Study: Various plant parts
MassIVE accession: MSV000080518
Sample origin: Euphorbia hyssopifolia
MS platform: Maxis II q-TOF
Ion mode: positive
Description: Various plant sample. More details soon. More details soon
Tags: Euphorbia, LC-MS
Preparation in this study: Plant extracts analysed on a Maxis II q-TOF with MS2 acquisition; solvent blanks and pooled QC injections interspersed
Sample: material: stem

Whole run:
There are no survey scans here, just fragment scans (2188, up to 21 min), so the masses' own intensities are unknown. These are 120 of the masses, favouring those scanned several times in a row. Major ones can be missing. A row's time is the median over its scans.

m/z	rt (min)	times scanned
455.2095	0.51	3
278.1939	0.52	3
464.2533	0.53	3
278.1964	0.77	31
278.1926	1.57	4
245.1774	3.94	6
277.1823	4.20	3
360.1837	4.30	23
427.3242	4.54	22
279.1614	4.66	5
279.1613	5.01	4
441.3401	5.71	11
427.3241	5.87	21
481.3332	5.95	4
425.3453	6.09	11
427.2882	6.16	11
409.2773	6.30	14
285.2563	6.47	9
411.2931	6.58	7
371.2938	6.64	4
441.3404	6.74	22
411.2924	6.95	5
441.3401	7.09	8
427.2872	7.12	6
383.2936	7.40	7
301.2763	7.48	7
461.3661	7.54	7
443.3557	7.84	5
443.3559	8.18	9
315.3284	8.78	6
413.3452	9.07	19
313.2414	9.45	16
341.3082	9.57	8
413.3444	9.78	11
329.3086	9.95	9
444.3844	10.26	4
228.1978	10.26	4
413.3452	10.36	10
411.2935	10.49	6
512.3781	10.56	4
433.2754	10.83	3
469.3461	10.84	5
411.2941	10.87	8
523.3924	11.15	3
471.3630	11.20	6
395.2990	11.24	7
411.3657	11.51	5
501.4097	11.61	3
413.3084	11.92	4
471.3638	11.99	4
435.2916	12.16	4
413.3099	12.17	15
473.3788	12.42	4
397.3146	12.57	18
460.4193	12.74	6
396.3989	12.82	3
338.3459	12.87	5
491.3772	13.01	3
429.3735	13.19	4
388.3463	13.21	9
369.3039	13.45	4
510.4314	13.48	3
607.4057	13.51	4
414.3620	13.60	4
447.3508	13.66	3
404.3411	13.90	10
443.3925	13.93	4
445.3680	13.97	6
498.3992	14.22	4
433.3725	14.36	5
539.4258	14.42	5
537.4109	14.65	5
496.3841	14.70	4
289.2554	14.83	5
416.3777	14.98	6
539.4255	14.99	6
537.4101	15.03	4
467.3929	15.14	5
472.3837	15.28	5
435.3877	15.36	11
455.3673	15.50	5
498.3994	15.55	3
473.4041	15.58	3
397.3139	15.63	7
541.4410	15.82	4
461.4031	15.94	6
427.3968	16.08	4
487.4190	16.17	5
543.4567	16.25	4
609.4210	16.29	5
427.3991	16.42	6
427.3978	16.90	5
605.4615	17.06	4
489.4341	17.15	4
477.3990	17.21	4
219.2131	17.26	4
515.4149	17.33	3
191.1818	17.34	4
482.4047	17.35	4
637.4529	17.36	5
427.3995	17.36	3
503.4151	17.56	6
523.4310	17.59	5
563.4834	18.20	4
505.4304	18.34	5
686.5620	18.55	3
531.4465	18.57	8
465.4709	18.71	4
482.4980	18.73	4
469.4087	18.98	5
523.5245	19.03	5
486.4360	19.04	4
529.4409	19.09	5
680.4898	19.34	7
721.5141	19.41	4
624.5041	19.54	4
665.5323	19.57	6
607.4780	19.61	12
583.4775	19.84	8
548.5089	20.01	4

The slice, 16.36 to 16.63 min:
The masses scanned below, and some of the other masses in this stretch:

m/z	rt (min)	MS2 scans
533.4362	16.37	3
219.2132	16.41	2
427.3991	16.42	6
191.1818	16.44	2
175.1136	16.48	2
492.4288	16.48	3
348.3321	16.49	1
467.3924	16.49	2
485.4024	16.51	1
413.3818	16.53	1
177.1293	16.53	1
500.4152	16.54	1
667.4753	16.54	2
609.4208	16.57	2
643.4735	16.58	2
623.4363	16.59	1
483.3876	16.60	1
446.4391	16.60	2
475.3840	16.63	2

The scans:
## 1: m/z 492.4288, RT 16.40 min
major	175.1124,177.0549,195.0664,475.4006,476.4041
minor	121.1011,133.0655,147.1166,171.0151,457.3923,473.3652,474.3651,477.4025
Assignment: Neutral losses: NH3 to 475.4006. Ranked ion formulas (unconfirmed): C27H58NO6+ 0.73. If C27H58NO6+: assigned ions: 475.4006 C27H55O6+, 457.3923 C27H53O5+, 175.1124 C12H15O+, 133.0655 C9H9O+.

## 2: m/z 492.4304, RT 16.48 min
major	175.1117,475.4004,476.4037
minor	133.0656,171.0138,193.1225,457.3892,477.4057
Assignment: Neutral losses: NH3 to 475.4004. Ranked ion formulas (unconfirmed): C27H58NO6+ 0.48.

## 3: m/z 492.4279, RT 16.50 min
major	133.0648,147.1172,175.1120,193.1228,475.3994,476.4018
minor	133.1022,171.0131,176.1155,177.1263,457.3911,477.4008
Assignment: Neutral losses: NH3 to 475.3994. Ranked ion formulas (unconfirmed): C27H58NO6+ 0.72. If C27H58NO6+: fragment formulas: 475.3994 C27H55O6+, 457.3911 C27H53O5+, 193.1228 C12H17O2+, 177.1263 C12H17O+, 175.1120 C12H15O+, 133.1022 C10H13+, 133.0648 C9H9O+.

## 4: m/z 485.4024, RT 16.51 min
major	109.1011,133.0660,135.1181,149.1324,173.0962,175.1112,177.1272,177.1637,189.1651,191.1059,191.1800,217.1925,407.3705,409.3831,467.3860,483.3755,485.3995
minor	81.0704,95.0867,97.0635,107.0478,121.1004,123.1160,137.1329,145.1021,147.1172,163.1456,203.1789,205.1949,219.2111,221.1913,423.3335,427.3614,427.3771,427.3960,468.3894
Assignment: Ion formula C32H53O3+; adduct and structure open. Estimated probability 1.00. Likely class: Prenol lipids.
Peak assignments: 81.0704 C6H9+; 95.0867 C7H11+; 97.0635 C6H9O+; 107.0478 C7H7O+; 109.1011 C8H13+; 133.0660 C9H9O+; 135.1181 C10H15+; 137.1329 C10H17+; 145.1021 C11H13+; 173.0962 C12H13O+; 175.1112 C12H15O+; 177.1272 C12H17O+; 177.1637 C13H21+; 189.1651 C14H21+; 191.1059 C12H15O2+; 191.1800 C14H23+; 203.1789 C15H23+; 205.1949 C15H25+; 219.2111 C16H27+; 221.1913 C15H25O+; 407.3705 C30H47+; 409.3831 C30H49+; 427.3614 C29H47O2+; 427.3960 C30H51O+; 467.3860 C32H51O2+; 485.3995 C32H53O3+ (precursor)

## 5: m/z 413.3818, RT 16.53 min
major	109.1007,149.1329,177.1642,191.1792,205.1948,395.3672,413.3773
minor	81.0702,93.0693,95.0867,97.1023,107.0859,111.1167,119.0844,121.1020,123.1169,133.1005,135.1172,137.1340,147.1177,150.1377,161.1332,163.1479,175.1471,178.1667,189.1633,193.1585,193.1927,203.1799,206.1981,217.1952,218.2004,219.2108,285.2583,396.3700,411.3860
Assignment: Likely formula C29H48O ([M+H]+, ion C29H49O+). Estimated probability 0.77.
Peak assignments: 81.0702 C6H9+; 93.0693 C7H9+; 95.0867 C7H11+; 97.1023 C7H13+; 107.0859 C8H11+; 109.1007 C8H13+; 111.1167 C8H15+; 119.0844 C9H11+; 133.1005 C10H13+; 135.1172 C10H15+; 137.1340 C10H17+; 161.1332 C12H17+; 163.1479 C12H19+; 175.1471 C13H19+; 177.1642 C13H21+; 189.1633 C14H21+; 191.1792 C14H23+; 193.1585 C13H21O+; 203.1799 C15H23+; 205.1948 C15H25+; 217.1952 C16H25+; 219.2108 C16H27+; 285.2583 C21H33+; 395.3672 C29H47+; 413.3773 C29H49O+ (precursor)

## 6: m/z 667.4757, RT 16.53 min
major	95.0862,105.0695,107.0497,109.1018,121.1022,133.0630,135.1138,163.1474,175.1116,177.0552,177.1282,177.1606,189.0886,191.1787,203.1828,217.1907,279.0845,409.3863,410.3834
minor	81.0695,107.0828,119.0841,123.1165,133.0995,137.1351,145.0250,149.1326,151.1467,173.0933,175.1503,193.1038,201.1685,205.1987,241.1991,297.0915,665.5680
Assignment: By mass alone: 109.1018 C8H13+, 95.0862 C7H11+.

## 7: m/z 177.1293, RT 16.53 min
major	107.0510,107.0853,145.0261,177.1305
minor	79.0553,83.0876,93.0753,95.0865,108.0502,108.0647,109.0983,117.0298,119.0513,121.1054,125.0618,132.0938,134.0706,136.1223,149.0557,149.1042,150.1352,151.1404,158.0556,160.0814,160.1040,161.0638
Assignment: By mass alone: 95.0865 C7H11+, 79.0553 C6H7+.

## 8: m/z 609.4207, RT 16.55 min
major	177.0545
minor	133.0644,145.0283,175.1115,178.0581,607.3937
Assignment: Ion formula probably C38H57O6+. Estimated probability 0.85.
Peak assignments: 133.0644 C9H9O+; 145.0283 C9H5O2+; 175.1115 C12H15O+; 177.0545 C10H9O3+

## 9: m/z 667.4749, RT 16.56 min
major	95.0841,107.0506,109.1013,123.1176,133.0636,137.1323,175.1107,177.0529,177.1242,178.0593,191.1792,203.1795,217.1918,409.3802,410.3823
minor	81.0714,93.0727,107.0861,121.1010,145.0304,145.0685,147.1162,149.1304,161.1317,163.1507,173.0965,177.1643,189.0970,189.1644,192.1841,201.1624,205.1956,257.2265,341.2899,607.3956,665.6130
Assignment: By mass alone: 107.0861 C8H11+, 81.0714 C6H9+.

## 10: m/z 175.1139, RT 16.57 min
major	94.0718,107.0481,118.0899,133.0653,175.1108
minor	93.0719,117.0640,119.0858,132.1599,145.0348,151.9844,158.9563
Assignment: Ion formula probably C12H15O+. May be an in-source fragment. Estimated probability 0.77.
Peak assignments: 107.0481 C7H7O+; 119.0858 C9H11+; 133.0653 C9H9O+; 175.1108 C12H15O+ (precursor)

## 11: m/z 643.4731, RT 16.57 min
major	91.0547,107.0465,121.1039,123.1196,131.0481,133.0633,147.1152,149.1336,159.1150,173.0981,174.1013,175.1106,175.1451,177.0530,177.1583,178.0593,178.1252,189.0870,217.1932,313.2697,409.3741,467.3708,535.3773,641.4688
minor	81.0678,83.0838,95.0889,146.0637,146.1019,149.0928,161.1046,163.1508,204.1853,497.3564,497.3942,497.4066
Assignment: By mass alone: 83.0838 C6H11+.

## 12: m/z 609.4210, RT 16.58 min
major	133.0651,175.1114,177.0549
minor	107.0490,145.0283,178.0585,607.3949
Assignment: Ion formula probably C38H57O6+. Estimated probability 0.85.
Peak assignments: 107.0490 C7H7O+; 133.0651 C9H9O+; 145.0283 C9H5O2+; 175.1114 C12H15O+; 177.0549 C10H9O3+

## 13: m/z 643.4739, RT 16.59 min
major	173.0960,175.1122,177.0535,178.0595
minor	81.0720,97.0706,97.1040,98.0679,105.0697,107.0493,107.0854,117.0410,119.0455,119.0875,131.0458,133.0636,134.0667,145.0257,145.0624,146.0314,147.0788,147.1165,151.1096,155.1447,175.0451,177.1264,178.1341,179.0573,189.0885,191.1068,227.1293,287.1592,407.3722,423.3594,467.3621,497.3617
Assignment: Ranked ion formulas (unconfirmed): C34H68NaO9+ 0.13.

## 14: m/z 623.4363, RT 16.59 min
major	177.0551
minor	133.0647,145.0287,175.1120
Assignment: Ion formula probably C39H59O6+. Estimated probability 0.65.
Peak assignments: 133.0647 C9H9O+; 145.0287 C9H5O2+; 175.1120 C12H15O+; 177.0551 C10H9O3+

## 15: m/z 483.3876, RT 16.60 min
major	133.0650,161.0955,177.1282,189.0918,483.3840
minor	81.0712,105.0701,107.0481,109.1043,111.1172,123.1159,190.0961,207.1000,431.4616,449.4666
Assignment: Ion formula probably C32H51O3+. A better scan would help confirm this. Estimated probability 0.74.
Peak assignments: 81.0712 C6H9+; 105.0701 C8H9+; 107.0481 C7H7O+; 111.1172 C8H15+; 133.0650 C9H9O+; 161.0955 C11H13O+; 177.1282 C12H17O+; 189.0918 C12H13O2+; 207.1000 C12H15O3+; 483.3840 C32H51O3+ (precursor)

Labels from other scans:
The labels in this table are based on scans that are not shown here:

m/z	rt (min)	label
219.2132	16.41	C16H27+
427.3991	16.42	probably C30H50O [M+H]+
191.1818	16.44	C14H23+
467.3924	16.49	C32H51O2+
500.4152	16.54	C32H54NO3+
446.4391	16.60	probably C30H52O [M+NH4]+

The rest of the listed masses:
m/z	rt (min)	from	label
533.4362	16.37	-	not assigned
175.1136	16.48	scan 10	tentatively C12H15O+
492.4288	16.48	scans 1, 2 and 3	not assigned
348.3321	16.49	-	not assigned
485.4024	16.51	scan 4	C32H53O3+
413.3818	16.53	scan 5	probably C29H48O [M+H]+
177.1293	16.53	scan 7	not assigned
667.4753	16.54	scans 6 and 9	not assigned
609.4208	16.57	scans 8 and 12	tentatively C38H57O6+
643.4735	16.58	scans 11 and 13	not assigned
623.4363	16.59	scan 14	tentatively C39H59O6+
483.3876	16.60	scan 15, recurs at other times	tentatively C32H51O3+ (perhaps background, or a peak's tail)
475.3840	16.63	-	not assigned